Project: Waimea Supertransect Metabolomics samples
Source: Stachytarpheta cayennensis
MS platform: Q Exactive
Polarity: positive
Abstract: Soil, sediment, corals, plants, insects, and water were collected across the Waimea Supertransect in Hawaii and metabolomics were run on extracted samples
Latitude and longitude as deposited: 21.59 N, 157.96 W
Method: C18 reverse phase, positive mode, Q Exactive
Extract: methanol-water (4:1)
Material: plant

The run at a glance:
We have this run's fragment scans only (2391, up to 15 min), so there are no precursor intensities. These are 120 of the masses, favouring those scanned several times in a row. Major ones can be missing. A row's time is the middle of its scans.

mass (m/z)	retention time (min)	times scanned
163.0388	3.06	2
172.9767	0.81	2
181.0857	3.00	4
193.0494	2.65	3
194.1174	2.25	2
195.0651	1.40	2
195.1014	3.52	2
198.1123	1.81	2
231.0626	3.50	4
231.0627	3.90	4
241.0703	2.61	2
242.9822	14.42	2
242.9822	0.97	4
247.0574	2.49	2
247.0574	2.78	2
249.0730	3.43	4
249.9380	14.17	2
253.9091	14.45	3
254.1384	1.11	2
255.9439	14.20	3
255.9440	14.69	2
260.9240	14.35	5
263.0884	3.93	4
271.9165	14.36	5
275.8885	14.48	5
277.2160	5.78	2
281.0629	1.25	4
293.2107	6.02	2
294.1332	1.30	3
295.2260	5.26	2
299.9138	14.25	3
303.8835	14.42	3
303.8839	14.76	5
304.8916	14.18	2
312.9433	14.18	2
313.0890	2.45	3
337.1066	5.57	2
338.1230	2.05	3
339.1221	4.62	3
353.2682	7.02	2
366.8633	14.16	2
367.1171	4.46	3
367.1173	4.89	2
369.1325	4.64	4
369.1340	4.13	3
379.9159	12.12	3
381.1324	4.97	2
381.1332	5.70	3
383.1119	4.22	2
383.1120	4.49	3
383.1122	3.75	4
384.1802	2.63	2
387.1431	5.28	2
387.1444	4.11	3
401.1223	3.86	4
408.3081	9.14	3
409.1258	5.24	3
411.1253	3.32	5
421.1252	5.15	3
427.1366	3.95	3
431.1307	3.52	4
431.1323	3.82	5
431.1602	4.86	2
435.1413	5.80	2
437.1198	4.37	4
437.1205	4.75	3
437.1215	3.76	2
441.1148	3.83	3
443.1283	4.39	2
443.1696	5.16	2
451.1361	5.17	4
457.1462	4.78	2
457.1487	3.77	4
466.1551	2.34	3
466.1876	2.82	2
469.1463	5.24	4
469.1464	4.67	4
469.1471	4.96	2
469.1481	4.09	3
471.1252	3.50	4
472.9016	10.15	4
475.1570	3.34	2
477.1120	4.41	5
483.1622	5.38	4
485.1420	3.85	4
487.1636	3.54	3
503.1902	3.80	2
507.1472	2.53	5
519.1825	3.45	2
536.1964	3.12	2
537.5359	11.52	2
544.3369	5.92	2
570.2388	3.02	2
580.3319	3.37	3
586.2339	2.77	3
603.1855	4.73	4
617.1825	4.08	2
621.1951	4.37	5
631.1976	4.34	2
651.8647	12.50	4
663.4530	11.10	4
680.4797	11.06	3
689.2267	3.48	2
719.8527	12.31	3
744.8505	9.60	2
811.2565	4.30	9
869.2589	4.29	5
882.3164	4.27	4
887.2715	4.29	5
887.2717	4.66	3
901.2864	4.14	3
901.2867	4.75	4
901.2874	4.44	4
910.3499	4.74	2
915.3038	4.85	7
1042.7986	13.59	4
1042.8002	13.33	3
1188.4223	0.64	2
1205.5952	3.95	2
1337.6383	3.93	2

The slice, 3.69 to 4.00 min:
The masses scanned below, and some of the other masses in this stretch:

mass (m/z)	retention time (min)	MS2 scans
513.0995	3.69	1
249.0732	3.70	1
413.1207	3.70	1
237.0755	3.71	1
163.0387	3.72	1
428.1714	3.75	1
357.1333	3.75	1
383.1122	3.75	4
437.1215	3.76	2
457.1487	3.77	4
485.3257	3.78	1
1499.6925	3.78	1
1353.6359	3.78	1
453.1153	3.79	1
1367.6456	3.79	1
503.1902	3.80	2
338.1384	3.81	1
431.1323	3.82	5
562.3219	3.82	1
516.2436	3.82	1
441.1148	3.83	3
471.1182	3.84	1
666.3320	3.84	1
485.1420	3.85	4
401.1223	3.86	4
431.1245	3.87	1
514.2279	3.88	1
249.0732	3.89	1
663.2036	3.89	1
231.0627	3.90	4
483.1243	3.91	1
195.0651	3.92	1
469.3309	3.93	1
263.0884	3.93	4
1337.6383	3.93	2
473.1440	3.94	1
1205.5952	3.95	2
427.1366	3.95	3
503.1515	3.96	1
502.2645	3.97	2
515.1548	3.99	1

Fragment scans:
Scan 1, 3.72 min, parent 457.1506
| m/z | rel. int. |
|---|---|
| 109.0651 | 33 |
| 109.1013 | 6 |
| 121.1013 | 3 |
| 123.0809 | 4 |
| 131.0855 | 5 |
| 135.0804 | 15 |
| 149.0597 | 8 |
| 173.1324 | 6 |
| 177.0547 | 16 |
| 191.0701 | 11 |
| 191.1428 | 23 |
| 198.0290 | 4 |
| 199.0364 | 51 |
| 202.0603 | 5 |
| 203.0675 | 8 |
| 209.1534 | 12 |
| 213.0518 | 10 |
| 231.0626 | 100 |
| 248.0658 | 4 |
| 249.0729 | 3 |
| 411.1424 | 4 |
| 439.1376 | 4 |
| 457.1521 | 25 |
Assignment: By mass alone: 173.1324 C13H17+, 135.0804 C9H11O+, 109.1013 C8H13+, 109.0651 C7H9O+.

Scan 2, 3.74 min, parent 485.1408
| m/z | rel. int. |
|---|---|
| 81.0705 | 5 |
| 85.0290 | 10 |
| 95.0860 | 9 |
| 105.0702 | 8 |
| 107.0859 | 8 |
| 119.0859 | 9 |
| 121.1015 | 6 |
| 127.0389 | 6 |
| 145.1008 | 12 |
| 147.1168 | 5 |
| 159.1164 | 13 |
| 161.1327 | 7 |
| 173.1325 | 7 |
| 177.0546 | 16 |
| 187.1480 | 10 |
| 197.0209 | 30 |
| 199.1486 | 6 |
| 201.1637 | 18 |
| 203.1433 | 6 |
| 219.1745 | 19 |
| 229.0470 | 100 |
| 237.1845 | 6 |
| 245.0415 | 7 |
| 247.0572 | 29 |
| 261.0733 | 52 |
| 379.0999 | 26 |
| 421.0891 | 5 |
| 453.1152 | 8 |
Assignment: By mass alone: 119.0859 C9H11+, 107.0859 C8H11+, 105.0702 C8H9+, 95.0860 C7H11+, 85.0290 C4H5O2+.

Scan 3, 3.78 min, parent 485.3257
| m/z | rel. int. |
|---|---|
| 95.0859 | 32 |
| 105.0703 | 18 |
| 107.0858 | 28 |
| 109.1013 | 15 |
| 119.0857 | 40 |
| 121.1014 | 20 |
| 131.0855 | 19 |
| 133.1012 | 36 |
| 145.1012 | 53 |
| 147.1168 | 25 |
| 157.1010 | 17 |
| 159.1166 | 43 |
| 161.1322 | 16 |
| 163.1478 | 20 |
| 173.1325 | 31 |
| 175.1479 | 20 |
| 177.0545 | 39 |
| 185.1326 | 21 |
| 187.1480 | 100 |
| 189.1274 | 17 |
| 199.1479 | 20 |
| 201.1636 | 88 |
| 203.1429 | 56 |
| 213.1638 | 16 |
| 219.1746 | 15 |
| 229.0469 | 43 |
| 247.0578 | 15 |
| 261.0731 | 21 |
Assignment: Assigned ions: 203.1429 C14H19O+, 201.1636 C15H21+, 187.1480 C14H19+. Composition C30H45O5+; not identified further.

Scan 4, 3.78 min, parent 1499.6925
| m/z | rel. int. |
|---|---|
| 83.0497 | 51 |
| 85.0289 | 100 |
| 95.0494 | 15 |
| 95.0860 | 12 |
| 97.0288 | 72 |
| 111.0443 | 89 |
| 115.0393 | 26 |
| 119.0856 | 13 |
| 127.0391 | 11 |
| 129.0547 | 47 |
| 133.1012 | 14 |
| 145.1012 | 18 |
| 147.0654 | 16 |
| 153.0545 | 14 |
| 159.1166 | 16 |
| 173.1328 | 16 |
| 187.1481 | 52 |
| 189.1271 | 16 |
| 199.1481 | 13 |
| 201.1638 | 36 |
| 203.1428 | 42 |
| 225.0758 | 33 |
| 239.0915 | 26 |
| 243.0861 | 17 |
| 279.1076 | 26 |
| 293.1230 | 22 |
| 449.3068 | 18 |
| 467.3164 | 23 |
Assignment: By mass alone: 129.0547 C6H9O3+, 111.0443 C6H7O2+, 97.0288 C5H5O2+, 85.0289 C4H5O2+, 83.0497 C5H7O+.

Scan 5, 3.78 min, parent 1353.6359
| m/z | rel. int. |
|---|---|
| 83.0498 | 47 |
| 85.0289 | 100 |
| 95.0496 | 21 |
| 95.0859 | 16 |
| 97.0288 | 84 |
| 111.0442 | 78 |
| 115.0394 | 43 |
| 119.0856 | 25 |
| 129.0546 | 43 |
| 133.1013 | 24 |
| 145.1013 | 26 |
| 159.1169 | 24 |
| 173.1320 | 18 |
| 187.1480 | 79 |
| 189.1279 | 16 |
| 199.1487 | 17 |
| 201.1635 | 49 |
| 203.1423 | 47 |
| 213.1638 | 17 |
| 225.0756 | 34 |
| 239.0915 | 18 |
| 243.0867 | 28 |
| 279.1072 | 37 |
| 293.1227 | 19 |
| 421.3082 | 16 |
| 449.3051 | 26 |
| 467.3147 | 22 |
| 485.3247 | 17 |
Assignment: Fragments: 201.1635 C15H21+, 187.1480 C14H19+, 111.0442 C6H7O2+, 97.0288 C5H5O2+, 85.0289 C4H5O2+, 83.0498 C5H7O+. Ion formula probably C63H101O31+.

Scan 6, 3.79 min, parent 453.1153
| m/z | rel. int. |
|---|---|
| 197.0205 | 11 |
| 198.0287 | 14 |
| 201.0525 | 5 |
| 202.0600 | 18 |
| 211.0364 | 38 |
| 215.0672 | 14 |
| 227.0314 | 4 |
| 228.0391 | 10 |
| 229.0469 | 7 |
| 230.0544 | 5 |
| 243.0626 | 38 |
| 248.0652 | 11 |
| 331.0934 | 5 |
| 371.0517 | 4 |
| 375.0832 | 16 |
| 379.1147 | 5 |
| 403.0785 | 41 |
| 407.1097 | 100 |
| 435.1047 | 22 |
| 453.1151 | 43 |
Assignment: Likely metal adduct ion.

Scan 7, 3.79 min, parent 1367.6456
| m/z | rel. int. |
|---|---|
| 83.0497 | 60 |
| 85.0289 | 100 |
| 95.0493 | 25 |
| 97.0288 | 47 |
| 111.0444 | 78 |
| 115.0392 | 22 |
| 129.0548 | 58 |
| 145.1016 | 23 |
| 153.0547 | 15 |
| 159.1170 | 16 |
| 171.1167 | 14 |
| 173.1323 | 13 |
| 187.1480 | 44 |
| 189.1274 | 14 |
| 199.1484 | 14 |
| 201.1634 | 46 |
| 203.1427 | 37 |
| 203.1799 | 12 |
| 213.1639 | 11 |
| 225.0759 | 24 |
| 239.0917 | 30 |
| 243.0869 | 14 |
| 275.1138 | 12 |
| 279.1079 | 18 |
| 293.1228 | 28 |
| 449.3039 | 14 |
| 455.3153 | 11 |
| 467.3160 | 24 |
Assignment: Ion formula probably C64H103O31+.

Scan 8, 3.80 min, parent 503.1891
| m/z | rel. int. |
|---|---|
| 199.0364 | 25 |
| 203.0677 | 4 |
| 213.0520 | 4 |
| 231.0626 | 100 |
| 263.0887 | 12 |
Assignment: Ion formula probably C24H32NaO10+.

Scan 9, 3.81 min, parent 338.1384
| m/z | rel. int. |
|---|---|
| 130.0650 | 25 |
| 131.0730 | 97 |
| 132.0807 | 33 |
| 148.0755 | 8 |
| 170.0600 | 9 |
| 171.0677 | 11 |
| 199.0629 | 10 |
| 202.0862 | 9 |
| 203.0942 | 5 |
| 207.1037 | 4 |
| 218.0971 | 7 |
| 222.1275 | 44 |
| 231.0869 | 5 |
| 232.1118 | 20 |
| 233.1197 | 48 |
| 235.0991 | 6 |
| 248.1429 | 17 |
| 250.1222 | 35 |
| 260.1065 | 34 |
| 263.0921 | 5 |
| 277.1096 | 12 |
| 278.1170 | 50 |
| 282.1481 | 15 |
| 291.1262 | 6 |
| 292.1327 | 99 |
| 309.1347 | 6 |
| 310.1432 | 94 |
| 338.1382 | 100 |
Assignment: Composition C20H20NO4+; not identified further.

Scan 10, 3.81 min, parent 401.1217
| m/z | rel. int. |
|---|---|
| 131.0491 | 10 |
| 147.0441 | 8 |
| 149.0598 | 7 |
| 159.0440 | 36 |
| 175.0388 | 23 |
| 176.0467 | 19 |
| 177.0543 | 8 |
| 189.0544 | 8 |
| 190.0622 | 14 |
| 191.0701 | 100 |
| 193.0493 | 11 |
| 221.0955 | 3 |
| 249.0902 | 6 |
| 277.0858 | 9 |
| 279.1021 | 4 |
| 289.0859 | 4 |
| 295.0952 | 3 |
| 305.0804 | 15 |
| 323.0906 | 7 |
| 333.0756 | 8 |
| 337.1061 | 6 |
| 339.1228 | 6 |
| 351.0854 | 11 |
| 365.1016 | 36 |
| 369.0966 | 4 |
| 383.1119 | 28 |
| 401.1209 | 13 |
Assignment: Composition C21H21O8+; not identified further.

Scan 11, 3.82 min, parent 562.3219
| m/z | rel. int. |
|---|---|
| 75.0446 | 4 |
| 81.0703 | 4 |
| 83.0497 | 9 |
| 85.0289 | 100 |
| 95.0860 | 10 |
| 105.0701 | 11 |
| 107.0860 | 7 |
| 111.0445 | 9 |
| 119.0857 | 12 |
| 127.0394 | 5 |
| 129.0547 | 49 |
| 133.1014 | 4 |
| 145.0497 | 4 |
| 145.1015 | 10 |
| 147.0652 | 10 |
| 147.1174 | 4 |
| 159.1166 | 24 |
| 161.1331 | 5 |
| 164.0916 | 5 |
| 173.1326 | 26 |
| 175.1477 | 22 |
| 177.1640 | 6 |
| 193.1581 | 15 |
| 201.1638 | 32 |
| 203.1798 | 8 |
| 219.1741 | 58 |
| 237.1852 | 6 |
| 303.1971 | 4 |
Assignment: Assigned product ions: 219.1741 C15H23O+, 129.0547 C6H9O3+, 85.0289 C4H5O2+. Ion C27H48NO11+, likely [M+NH4]+ of C27H44O11; structure open.

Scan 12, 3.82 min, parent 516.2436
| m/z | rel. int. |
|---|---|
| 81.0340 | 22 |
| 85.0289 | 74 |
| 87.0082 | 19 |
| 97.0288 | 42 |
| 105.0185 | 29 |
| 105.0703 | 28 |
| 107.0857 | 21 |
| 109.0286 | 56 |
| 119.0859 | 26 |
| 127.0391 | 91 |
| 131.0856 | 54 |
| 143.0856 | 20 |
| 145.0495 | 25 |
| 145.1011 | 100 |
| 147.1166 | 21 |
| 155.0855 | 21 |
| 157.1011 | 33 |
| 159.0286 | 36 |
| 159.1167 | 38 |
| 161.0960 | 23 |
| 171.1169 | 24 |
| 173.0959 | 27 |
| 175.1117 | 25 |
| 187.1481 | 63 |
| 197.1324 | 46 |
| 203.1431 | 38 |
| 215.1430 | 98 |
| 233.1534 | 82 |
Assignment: Ion C24H38NO11+, likely [M+NH4]+ of C24H34O11; structure open.

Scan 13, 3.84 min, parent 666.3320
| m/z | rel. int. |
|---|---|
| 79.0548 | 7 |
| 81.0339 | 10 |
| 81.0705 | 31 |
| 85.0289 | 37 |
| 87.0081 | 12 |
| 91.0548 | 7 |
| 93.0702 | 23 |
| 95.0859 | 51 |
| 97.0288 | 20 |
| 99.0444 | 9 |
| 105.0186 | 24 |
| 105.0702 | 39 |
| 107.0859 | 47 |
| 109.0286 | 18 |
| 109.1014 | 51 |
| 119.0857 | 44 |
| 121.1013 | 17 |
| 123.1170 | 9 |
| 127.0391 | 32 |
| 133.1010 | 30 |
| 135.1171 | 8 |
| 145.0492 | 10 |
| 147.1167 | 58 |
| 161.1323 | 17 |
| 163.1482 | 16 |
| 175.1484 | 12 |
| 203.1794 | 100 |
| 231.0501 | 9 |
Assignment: Ion C30H52NO15+, likely [M+NH4]+ of C30H48O15; structure open.

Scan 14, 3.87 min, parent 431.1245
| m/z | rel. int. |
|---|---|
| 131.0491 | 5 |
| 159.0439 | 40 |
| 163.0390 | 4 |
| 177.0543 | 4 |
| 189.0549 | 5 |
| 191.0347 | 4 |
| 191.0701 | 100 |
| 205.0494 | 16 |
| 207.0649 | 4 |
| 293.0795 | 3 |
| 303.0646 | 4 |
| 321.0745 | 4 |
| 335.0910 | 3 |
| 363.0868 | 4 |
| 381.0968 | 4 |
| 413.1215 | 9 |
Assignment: Reads as calcium adduct ion (CaC17H29NO7S+).

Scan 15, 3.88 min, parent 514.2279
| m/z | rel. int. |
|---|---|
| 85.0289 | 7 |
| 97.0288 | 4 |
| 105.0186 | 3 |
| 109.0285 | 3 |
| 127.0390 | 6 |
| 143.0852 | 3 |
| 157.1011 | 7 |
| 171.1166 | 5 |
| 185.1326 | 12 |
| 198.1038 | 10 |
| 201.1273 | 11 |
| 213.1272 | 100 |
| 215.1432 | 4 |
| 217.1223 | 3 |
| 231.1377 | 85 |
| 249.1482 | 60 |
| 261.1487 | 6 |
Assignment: Assigned product ions: 249.1482 C15H21O3+, 231.1377 C15H19O2+, 213.1272 C15H17O+. Ion C24H36NO11+, likely [M+NH4]+ of C24H32O11; structure open.

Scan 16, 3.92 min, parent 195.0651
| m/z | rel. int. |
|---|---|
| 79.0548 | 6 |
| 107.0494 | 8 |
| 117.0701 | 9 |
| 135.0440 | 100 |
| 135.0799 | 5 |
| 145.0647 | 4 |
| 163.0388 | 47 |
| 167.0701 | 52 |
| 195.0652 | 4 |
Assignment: Composition C10H11O4+; not identified further.

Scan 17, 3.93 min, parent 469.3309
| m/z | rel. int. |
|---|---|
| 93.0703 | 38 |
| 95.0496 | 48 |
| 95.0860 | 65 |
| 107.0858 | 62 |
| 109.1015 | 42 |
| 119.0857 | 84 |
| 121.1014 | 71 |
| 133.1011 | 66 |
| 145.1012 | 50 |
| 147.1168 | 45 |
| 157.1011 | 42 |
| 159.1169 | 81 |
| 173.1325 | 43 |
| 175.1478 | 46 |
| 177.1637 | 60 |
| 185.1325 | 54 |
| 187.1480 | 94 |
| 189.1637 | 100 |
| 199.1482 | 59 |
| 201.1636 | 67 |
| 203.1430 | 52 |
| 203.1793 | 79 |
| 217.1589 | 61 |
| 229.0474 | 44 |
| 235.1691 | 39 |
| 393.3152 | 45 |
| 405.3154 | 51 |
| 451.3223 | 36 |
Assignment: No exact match. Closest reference: Asiatic Acid, CC1CCC2(C(=O)O)CCC3(C)C(=CCC4C5(C)CC(O)C(O)C(C)(CO)C5CCC43C)C2C1C ([M+H-H2O]+ 471.3469), shifted by -2.0157 (-H2). 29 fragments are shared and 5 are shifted. That gives C30H45O4+. The formula is firmer than the structure.

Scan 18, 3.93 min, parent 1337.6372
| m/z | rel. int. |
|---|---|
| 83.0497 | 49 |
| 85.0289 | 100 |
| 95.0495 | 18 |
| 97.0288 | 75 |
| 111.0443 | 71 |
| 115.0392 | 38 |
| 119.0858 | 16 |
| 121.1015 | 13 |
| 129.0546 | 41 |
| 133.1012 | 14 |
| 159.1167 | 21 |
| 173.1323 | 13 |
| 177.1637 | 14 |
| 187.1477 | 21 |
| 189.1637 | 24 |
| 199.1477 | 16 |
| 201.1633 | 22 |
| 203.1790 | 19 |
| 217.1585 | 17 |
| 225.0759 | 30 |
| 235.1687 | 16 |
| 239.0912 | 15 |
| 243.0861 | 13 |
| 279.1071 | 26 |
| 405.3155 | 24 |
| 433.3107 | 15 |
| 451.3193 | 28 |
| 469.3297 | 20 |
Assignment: Assigned product ions: 97.0288 C5H5O2+, 85.0289 C4H5O2+. Composition C63H101O30+; not identified further.

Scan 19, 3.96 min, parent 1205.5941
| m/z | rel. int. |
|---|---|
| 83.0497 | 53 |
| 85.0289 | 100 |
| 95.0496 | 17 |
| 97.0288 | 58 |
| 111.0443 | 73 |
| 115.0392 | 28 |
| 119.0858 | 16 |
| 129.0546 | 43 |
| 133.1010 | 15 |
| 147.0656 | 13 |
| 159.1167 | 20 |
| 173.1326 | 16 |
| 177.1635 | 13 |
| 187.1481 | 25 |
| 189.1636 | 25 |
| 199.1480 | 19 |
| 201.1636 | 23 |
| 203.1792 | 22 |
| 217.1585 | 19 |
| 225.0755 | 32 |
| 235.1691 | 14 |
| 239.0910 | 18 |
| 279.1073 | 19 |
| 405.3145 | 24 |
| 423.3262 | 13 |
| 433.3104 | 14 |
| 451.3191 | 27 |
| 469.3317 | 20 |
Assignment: Peaks explained: 111.0443 C6H7O2+, 85.0289 C4H5O2+. Composition C58H93O26+; not identified further.

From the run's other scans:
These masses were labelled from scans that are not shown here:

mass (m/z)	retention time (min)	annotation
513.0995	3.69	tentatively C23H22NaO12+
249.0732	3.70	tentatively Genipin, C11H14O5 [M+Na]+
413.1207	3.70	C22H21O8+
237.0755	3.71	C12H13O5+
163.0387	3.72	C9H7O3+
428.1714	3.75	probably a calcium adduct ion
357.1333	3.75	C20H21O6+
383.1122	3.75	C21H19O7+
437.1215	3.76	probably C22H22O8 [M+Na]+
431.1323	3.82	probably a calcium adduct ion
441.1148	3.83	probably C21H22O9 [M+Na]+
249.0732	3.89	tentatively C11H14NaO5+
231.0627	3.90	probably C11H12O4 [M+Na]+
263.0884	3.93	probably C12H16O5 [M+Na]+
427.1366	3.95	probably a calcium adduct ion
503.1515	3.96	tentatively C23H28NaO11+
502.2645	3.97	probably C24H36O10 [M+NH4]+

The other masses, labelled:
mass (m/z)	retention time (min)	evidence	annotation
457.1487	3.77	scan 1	unassigned
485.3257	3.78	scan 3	C30H45O5+
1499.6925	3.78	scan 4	unassigned
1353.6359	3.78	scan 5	tentatively C63H101O31+
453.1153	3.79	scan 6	probably a metal adduct ion
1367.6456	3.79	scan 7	tentatively C64H103O31+
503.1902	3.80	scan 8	tentatively C24H32NaO10+
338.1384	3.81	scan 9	C20H20NO4+
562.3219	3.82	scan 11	probably C27H44O11 [M+NH4]+
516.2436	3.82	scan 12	probably C24H34O11 [M+NH4]+
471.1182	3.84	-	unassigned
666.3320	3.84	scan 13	probably C30H48O15 [M+NH4]+
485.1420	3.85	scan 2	unassigned
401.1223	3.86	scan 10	C21H21O8+
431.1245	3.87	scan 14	probably a calcium adduct ion
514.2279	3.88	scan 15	probably C24H32O11 [M+NH4]+
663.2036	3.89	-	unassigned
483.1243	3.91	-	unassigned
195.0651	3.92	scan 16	C10H11O4+
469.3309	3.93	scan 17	C30H45O4+
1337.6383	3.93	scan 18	C63H101O30+
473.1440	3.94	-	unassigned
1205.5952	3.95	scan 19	C58H93O26+
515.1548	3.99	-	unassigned